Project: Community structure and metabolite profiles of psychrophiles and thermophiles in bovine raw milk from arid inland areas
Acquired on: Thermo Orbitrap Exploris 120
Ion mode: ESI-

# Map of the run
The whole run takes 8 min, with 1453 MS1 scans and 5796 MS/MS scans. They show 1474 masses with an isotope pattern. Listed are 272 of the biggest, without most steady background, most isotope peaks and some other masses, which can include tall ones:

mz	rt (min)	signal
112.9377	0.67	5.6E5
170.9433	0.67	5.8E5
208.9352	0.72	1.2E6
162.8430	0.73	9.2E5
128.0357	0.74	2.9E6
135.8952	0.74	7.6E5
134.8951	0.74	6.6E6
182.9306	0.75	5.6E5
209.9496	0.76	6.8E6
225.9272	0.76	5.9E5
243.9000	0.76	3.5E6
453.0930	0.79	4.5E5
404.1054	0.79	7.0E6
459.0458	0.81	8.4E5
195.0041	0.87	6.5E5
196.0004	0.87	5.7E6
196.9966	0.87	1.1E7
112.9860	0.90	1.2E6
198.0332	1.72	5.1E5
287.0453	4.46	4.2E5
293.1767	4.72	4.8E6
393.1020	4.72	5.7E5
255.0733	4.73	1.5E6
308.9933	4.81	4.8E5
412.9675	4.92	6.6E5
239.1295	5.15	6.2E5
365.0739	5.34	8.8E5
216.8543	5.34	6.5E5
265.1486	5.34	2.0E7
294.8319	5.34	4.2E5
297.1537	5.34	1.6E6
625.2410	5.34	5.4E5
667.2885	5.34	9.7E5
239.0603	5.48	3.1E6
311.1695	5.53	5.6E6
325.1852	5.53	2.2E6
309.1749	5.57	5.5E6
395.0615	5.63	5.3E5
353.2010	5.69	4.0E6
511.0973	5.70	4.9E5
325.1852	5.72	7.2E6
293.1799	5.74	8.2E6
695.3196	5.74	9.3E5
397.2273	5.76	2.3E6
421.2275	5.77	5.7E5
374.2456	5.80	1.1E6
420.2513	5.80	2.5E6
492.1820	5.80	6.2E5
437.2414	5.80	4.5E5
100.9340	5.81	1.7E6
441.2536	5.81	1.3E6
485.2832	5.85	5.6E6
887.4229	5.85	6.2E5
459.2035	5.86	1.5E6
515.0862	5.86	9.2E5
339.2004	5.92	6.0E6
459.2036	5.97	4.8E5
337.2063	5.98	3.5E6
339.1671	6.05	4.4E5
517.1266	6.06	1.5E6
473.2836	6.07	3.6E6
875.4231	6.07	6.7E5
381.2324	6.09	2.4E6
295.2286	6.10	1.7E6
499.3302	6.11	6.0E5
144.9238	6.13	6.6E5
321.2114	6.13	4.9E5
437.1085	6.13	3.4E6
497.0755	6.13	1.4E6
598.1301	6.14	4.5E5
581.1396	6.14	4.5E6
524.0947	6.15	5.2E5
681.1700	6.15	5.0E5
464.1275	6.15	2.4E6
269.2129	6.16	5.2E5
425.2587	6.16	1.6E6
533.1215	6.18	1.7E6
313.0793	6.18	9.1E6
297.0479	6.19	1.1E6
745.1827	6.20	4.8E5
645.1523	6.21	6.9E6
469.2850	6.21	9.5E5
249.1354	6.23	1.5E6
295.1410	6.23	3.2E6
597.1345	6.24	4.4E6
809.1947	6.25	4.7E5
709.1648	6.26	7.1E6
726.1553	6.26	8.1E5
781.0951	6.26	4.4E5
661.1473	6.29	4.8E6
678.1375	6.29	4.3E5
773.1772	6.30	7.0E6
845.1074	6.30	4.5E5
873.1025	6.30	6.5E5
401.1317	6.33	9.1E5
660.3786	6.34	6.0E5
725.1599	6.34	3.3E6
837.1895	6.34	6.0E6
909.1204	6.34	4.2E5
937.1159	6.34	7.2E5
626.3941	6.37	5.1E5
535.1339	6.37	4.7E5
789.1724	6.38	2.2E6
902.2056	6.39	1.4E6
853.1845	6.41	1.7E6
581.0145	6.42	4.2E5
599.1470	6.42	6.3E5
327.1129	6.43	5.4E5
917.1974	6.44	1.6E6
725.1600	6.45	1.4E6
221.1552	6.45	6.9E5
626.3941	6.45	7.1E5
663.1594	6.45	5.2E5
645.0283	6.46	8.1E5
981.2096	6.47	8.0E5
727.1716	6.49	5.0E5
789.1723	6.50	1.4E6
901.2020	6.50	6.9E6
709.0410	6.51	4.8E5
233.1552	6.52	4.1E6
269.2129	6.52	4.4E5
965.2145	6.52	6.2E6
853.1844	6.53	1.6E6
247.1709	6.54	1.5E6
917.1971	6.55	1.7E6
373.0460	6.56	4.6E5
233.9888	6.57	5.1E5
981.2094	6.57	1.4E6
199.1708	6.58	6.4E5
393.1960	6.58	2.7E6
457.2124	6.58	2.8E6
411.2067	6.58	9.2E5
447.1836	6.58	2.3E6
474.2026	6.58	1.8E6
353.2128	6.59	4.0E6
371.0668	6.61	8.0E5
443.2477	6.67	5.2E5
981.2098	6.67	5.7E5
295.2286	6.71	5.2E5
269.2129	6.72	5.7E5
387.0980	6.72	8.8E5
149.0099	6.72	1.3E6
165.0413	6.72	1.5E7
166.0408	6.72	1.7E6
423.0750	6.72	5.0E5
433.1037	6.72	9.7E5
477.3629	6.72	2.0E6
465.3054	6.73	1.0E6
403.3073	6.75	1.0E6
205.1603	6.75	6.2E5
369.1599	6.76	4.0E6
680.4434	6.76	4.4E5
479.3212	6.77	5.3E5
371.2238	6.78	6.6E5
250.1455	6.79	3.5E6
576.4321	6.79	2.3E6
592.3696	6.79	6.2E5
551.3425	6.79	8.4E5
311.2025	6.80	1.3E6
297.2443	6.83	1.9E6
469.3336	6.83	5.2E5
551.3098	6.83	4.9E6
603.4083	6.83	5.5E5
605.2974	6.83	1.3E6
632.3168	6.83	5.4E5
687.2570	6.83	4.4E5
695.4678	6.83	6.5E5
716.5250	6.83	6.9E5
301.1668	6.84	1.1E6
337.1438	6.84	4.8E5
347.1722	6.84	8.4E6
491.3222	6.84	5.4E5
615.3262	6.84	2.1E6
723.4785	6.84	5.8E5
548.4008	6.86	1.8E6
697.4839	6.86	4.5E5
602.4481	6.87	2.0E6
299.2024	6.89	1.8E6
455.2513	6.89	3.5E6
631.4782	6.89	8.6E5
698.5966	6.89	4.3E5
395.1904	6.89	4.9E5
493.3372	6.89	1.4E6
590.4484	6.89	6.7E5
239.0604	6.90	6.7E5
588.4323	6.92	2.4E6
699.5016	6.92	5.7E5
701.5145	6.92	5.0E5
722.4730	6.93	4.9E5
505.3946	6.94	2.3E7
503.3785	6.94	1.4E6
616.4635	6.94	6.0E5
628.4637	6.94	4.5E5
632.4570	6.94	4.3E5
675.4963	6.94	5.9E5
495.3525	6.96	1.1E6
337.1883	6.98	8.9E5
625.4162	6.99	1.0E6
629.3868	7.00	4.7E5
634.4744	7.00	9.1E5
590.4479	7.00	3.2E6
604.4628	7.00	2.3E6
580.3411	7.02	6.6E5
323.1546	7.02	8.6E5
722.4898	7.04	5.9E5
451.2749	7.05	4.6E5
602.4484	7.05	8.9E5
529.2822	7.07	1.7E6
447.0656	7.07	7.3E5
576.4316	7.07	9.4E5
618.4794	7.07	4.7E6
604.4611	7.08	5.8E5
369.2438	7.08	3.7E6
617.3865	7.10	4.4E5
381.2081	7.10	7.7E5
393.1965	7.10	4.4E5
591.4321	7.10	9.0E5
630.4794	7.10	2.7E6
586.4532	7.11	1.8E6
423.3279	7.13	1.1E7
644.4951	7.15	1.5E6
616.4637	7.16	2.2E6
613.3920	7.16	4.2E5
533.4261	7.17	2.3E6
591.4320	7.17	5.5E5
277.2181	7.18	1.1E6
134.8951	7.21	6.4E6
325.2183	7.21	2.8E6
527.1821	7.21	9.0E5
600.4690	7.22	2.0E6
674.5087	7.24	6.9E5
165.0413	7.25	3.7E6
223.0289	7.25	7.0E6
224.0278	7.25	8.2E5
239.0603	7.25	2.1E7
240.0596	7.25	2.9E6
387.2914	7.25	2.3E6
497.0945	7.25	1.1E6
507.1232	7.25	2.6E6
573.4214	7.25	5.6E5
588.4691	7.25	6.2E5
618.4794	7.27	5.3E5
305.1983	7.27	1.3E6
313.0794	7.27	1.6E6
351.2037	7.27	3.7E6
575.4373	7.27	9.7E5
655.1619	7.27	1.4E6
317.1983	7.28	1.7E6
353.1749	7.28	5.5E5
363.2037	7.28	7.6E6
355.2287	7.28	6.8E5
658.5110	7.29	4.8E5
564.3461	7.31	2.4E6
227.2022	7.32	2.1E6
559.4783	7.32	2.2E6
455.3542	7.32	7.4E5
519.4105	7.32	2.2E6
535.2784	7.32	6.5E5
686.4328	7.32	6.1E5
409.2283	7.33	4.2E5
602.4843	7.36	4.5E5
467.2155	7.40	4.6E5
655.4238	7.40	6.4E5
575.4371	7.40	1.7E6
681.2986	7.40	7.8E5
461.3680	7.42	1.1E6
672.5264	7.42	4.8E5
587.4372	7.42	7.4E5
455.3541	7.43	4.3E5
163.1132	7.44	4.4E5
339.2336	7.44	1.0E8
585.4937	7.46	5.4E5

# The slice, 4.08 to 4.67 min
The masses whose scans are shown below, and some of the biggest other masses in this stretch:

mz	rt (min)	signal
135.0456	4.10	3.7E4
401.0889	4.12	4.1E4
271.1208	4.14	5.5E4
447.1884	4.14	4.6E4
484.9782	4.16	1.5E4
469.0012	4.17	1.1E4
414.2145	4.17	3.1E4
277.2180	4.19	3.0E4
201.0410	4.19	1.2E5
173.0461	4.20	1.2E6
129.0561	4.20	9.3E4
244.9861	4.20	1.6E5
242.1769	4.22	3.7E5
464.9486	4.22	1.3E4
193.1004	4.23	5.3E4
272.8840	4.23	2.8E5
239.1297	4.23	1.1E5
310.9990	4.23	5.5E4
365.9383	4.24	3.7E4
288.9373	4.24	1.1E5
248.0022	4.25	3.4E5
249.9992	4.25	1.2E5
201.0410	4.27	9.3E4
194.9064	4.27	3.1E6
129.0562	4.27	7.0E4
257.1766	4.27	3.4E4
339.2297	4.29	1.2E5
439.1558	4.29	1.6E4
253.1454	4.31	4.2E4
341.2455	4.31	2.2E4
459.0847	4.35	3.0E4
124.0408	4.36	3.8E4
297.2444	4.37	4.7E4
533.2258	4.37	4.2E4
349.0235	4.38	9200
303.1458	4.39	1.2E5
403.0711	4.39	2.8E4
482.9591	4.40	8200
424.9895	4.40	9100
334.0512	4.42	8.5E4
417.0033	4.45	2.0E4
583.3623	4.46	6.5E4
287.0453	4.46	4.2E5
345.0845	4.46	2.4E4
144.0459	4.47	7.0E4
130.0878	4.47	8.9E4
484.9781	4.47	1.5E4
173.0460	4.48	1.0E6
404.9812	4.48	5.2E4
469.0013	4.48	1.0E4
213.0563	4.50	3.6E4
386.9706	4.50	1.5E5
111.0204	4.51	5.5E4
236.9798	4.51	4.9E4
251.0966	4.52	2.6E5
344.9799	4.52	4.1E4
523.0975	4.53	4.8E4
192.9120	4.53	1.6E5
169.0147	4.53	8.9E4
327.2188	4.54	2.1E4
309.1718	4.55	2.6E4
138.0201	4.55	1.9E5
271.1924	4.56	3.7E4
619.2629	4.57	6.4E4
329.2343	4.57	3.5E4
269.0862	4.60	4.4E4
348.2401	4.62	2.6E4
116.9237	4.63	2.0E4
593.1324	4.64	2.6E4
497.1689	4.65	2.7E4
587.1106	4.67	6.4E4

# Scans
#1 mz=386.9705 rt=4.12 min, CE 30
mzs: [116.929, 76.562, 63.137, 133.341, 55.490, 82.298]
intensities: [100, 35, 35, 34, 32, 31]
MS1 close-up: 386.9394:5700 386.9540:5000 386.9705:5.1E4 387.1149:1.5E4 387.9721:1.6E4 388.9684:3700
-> Likely inorganic or metal-containing ion. This scan alone may not settle the call.

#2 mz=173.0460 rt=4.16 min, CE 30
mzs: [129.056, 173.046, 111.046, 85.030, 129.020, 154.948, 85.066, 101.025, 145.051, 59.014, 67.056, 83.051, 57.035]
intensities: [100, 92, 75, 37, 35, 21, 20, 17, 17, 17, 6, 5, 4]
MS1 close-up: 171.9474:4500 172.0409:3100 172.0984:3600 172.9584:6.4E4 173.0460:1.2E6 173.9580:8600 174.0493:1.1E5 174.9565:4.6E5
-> Composition C7H9O5-; not identified further.

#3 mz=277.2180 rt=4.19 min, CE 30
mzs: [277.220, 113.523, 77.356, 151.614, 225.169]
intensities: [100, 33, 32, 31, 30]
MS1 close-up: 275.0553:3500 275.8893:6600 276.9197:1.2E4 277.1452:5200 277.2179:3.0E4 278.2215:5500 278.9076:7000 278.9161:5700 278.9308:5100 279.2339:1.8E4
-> Tentative composition C18H29O2-. This scan alone may not settle the call. Some main peaks are unassigned, so the spectrum may be mixed.

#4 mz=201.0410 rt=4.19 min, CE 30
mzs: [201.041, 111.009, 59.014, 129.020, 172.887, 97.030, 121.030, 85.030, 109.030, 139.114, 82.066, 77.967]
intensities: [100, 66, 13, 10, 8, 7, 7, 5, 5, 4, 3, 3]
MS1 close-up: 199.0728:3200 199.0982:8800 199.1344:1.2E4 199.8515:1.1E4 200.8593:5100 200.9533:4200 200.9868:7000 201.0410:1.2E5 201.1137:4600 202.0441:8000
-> Composition C8H9O6-; not identified further.

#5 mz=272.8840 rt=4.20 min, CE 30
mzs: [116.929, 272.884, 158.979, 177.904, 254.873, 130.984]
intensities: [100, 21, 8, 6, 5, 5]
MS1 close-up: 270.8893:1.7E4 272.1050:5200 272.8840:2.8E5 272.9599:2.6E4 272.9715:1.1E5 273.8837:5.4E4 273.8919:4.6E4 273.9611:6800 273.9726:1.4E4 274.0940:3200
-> Likely inorganic or metal-containing ion.

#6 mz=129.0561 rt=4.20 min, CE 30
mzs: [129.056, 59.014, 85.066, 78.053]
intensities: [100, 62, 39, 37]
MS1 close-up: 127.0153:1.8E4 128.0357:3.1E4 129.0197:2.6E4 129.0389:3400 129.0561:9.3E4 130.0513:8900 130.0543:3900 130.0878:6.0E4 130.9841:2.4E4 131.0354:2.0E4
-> Composition C6H9O3-; not identified further.

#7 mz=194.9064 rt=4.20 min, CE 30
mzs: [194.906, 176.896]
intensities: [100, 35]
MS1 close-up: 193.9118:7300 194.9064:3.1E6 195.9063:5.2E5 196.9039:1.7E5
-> Likely inorganic or metal-containing ion.

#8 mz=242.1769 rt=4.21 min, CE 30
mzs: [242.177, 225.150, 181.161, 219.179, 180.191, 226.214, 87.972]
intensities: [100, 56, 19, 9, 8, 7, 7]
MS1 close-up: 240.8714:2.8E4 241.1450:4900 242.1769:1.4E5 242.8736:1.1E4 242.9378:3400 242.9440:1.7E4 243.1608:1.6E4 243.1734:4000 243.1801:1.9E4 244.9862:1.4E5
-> Tentative composition C13H24NO3-.
Ranked candidates for C13H25NO3 [M-H]-:
2-amino-8-oxotridecanoic acid, CCCCCC(=O)CCCCCC(N)C(=O)O, p=11%
Val-C8:0, CCCCCCCC(=O)NC(C(=O)O)C(C)C, p=4%
2-amino-4-oxotridecanoic acid, CCCCCCCCCC(=O)CC(N)C(=O)O, p=3%
none of these, p=82%

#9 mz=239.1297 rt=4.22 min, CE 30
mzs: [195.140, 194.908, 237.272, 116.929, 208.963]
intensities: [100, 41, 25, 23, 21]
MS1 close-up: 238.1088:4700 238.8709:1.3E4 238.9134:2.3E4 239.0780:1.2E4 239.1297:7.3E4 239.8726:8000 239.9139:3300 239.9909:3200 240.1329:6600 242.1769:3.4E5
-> Likely formula C13H20O4 ([M-H]-, ion C13H19O4-).

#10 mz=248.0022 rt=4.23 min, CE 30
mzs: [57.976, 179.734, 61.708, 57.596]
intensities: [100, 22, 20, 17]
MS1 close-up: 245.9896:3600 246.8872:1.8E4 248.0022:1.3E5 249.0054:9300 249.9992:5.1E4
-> Best structure, with high confidence: Clothianidin, CN=C(NCc1cnc(Cl)s1)N[N+](=O)[O-] (C6H8ClN5O2S, [M-H]-). Class: Azoles. This scan alone may not settle the call.
Ranked candidates for C6H8ClN5O2S [M-H]-:
Clothianidin, CN=C(NCc1cnc(Cl)s1)N[N+](=O)[O-], p=93%
none of these, p=7%

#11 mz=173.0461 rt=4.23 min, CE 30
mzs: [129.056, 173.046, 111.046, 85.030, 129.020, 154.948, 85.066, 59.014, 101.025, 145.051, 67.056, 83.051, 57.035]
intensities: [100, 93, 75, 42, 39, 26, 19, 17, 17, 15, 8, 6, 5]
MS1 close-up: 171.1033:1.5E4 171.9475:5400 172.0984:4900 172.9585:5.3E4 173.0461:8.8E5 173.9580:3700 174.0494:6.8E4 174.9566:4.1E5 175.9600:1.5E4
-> Composition C7H9O5-; not identified further.

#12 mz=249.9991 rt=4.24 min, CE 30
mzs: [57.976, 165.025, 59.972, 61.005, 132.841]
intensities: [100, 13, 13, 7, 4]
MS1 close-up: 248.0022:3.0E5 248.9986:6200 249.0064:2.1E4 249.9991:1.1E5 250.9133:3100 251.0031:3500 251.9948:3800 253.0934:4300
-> [M-H]- of C6H8ClN5O2S, probably Clothianidin, CN=C(NCc1cnc(Cl)s1)N[N+](=O)[O-]. The selected precursor is its M+2 isotope peak.

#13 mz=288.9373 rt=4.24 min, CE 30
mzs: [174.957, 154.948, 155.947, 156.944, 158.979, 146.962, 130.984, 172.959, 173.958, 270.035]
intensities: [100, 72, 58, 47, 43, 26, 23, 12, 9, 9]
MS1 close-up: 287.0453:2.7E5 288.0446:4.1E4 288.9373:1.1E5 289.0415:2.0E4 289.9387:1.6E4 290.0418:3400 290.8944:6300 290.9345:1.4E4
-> Likely inorganic or metal-containing ion.

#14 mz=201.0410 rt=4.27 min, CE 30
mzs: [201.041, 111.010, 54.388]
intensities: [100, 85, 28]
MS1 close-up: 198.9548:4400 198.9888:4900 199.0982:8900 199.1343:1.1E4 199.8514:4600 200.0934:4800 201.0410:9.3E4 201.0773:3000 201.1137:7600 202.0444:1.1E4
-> Composition C8H9O6-; not identified further. This scan alone may not settle the call.
Ranked candidates for C8H10O6 [M-H]-:
Ethyl aconitate, CCOC(=O)C=C(CC(=O)O)C(=O)O, p=12%
COC(=O)C1C2OC2C(O)C2OC21O, p=5%
none of these, p=83%

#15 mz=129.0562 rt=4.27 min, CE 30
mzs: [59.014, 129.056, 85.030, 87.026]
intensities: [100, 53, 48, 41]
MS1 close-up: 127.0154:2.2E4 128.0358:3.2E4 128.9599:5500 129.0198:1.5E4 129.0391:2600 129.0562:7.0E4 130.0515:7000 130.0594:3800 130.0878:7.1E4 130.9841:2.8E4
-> Composition C6H9O3-; not identified further.

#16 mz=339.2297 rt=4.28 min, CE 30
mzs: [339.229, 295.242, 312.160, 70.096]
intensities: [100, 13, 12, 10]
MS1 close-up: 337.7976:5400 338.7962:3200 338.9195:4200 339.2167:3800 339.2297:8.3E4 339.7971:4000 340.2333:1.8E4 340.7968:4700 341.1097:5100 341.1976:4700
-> Composition C18H31N2O4-; not identified further. This scan alone may not settle the call.

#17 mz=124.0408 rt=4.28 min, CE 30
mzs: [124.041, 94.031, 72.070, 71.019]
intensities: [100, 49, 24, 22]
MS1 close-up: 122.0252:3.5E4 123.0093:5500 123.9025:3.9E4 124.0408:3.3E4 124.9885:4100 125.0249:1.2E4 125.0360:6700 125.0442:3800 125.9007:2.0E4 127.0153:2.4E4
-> Likely formula C6H7NO2 ([M-H]-, ion C6H6NO2-).
Ranked candidates for C6H7NO2 [M-H]-:
4-oxooxane-3-carbonitrile, N#CC1COCCC1=O, p=10%
5-methyl-4-oxooxolane-3-carbonitrile, CC1OCC(C#N)C1=O, p=3%
none of these, p=87%

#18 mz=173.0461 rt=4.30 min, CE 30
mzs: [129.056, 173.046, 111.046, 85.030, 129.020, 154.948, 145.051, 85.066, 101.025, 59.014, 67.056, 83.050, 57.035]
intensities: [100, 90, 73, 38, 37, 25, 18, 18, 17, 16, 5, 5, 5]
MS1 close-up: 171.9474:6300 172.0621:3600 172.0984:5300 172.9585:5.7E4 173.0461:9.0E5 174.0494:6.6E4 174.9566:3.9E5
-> Likely formula C7H10O5 ([M-H]-, ion C7H9O5-).
Ranked candidates for C7H10O5 [M-H]-:
2-Oxoheptanedioic acid, O=C(O)CCCCC(=O)C(=O)O, p=30%
C=C(C(=O)O)C(O)CCC(=O)O (in silico), p=5%
2-(2-oxoethyl)pentanedioic acid, O=CCC(CCC(=O)O)C(=O)O, p=4%
O=C(O)CCC1OC(=O)CC1O (in silico), p=3%
none of these, p=58%

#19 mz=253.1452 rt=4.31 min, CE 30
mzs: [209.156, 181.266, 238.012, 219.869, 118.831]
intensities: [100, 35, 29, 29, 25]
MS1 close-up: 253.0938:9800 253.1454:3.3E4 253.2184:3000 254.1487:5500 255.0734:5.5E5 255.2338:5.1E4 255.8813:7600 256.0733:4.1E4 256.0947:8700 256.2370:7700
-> Likely formula C14H22O4 ([M-H]-, ion C14H21O4-). Some main peaks are unassigned, so the spectrum may be mixed.

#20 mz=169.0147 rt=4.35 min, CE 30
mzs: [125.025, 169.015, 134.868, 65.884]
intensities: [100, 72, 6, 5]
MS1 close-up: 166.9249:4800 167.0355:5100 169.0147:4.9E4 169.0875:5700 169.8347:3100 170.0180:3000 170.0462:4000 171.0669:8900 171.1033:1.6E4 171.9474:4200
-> Composition C7H5O5-; not identified further.

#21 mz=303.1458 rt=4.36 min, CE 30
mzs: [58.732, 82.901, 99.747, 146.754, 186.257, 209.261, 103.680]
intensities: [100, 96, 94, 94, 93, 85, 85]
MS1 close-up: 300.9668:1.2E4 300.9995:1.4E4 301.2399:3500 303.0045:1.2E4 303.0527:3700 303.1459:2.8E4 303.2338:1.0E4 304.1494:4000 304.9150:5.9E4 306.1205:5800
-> Tentative composition C14H23O7-. This scan alone may not settle the call. Some main peaks are unassigned, so the spectrum may be mixed.

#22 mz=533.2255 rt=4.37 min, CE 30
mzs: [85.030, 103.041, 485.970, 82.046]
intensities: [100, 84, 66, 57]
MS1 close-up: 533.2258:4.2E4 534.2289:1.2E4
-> Tentative composition C24H37O13-.

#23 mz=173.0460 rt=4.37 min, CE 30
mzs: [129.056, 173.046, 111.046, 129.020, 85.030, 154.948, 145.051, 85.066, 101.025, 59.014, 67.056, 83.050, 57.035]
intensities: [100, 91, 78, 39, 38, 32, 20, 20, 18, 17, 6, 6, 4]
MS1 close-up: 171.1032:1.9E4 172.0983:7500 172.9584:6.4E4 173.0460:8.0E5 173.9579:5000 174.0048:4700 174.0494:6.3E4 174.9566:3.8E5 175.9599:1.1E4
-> Likely formula C7H10O5 ([M-H]-, ion C7H9O5-).
Ranked candidates for C7H10O5 [M-H]-:
2-Oxoheptanedioic acid, O=C(O)CCCCC(=O)C(=O)O, p=30%
C=C(C(=O)O)C(O)CCC(=O)O (in silico), p=5%
2-(2-oxoethyl)pentanedioic acid, O=CCC(CCC(=O)O)C(=O)O, p=4%
O=C(O)CCC1OC(=O)CC1O (in silico), p=3%
none of these, p=58%

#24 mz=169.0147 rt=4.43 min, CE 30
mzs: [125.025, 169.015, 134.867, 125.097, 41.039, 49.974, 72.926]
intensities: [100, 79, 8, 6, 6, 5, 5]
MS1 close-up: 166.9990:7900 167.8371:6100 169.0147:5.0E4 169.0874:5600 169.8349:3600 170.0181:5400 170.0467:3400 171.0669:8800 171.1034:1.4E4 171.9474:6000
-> Likely formula C7H6O5 ([M-H]-, ion C7H5O5-).
Ranked candidates for C7H6O5 [M-H]-:
Gallic acid, O=C(O)c1cc(O)c(O)c(O)c1, p=50%
Phloroglucinol carboxylic acid, O=C(O)c1c(O)cc(O)cc1O, p=8%
none of these, p=42%

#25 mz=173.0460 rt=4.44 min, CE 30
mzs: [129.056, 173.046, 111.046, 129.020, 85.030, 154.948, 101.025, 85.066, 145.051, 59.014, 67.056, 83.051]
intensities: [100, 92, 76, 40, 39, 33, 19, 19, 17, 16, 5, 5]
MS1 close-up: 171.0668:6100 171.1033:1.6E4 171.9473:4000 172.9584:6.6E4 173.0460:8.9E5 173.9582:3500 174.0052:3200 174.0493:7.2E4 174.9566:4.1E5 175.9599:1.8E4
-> Likely formula C7H10O5 ([M-H]-, ion C7H9O5-).
Ranked candidates for C7H10O5 [M-H]-:
2-Oxoheptanedioic acid, O=C(O)CCCCC(=O)C(=O)O, p=30%
C=C(C(=O)O)C(O)CCC(=O)O (in silico), p=5%
2-(2-oxoethyl)pentanedioic acid, O=CCC(CCC(=O)O)C(=O)O, p=4%
O=C(O)CCC1OC(=O)CC1O (in silico), p=3%
none of these, p=58%

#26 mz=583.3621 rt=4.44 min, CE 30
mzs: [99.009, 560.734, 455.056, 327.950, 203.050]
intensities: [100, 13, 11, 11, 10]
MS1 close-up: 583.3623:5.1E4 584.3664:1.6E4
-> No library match. Candidate ion formulas, none certain: C28H56O10P-, score 0.58. If right, neutral C28H57O10P, [M-H]-.

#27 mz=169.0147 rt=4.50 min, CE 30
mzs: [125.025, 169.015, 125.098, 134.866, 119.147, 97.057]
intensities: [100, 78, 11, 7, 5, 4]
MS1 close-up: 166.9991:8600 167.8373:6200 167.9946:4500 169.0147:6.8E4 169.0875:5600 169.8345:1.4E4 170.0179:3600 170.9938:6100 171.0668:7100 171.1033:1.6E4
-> Composition C7H5O5-; not identified further.

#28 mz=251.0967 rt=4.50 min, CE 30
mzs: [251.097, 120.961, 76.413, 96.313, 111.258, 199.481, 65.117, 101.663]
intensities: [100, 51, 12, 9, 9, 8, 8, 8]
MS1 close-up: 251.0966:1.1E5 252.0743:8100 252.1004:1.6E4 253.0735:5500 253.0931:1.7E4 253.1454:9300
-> Tentative composition C10H19O5S-. This scan alone may not settle the call.

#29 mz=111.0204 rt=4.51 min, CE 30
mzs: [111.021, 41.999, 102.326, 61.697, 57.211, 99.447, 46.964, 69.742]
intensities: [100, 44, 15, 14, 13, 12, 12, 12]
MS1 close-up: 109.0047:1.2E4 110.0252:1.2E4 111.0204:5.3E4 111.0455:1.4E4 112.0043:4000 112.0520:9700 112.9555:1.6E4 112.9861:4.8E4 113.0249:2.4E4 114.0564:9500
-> Composition C4H3N2O2-; not identified further. This scan alone may not settle the call.

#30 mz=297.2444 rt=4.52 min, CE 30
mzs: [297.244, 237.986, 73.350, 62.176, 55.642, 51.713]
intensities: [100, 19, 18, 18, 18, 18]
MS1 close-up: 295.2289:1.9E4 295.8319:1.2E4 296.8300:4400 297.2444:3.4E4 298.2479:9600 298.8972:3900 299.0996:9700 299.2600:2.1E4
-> Tentative composition C18H33O3-. This scan alone may not settle the call.

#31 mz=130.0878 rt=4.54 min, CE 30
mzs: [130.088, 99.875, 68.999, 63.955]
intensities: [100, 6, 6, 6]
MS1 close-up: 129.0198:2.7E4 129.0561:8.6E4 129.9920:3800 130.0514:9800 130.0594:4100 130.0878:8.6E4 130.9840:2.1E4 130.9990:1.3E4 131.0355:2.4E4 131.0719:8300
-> Likely formula C6H13NO2 ([M-H]-, ion C6H12NO2-).

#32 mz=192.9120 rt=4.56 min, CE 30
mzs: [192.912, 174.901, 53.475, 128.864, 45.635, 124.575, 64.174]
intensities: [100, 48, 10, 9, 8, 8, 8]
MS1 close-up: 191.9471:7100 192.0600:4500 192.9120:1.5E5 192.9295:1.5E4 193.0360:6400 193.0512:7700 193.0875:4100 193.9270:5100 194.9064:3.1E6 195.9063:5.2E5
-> Likely inorganic or metal-containing ion. This scan alone may not settle the call.

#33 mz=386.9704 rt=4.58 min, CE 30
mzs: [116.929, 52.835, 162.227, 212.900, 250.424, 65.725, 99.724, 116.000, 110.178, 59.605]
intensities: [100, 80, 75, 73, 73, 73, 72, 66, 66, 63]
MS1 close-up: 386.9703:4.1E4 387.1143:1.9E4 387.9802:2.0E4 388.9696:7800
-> Likely inorganic or metal-containing ion. This scan alone may not settle the call.

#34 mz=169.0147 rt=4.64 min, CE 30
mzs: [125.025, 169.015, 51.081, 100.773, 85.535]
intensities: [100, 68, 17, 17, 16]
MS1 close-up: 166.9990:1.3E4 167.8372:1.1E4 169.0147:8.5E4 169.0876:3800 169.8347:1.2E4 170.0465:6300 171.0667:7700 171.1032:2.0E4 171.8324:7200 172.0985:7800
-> Likely formula C7H6O5 ([M-H]-, ion C7H5O5-). This scan alone may not settle the call.

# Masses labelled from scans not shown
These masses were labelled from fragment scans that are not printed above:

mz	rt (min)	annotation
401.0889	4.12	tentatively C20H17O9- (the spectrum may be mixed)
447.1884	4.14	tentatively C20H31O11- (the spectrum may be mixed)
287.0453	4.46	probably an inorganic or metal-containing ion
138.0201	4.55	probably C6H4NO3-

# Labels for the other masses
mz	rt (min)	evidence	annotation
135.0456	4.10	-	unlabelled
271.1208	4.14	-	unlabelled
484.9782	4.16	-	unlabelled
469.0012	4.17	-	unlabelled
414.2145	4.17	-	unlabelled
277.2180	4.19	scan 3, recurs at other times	tentatively C18H29O2- (the spectrum may be mixed) (perhaps background, or a peak's tail)
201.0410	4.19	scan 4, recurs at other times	C8H9O6- (perhaps background, or a peak's tail)
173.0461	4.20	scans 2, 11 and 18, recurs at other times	probably C7H10O5 [M-H]- (perhaps background, or a peak's tail)
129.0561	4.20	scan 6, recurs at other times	C6H9O3- (perhaps background, or a peak's tail)
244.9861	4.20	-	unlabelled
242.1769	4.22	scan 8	tentatively C13H24NO3-
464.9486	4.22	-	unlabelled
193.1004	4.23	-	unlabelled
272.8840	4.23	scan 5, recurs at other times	probably an inorganic or metal-containing ion (perhaps background, or a peak's tail)
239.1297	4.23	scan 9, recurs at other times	probably C13H20O4 [M-H]- (perhaps background, or a peak's tail)
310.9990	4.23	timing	probably [M+NO3]- of the molecule that gives 248.0022 (likely Clothianidin)
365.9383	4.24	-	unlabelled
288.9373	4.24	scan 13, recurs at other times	probably an inorganic or metal-containing ion (perhaps background, or a peak's tail)
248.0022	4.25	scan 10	likely Clothianidin, C6H8ClN5O2S [M-H]-
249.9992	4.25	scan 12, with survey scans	probably an isotope peak of 248.0022
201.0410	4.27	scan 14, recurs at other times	probably C8H9O6- (perhaps background, or a peak's tail)
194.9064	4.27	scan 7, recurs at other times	probably an inorganic or metal-containing ion (perhaps background, or a peak's tail)
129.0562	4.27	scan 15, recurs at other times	C6H9O3- (perhaps background, or a peak's tail)
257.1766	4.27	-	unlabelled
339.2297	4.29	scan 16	probably C18H31N2O4-
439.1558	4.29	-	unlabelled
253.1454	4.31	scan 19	probably C14H22O4 [M-H]- (the spectrum may be mixed)
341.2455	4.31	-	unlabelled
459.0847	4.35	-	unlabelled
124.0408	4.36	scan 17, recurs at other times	probably C6H7NO2 [M-H]- (perhaps background, or a peak's tail)
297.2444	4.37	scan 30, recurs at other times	tentatively C18H33O3- (perhaps background, or a peak's tail)
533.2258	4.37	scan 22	tentatively C24H37O13-
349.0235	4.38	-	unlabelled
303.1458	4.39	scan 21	tentatively C14H23O7- (the spectrum may be mixed)
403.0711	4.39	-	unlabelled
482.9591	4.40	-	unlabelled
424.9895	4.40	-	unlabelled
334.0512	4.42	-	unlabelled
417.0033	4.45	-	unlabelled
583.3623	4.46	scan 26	unlabelled
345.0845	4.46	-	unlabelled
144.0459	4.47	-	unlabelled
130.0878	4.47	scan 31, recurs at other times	probably C6H13NO2 [M-H]- (perhaps background, or a peak's tail)
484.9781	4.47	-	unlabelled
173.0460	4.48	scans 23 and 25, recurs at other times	probably C7H10O5 [M-H]- (perhaps background, or a peak's tail)
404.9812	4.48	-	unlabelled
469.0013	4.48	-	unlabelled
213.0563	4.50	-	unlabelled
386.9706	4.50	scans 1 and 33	probably an inorganic or metal-containing ion
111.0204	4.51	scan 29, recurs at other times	probably C4H3N2O2- (perhaps background, or a peak's tail)
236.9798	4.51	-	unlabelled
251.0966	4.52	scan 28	tentatively C10H19O5S-
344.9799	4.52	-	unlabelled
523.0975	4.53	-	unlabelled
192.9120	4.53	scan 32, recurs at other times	probably an inorganic or metal-containing ion (perhaps background, or a peak's tail)
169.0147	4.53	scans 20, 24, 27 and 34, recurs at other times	probably C7H6O5 [M-H]- (perhaps background, or a peak's tail)
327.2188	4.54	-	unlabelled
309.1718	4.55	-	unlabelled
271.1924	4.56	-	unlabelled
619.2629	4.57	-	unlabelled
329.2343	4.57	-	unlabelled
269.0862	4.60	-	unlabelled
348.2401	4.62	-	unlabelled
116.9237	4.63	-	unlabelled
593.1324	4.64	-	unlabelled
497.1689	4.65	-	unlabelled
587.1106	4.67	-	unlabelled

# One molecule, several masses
- At 4.25 min, 2 masses probably come from one molecule, likely Clothianidin (C6H8ClN5O2S): 248.0022 [M-H]- and 310.9990 [M+NO3]-.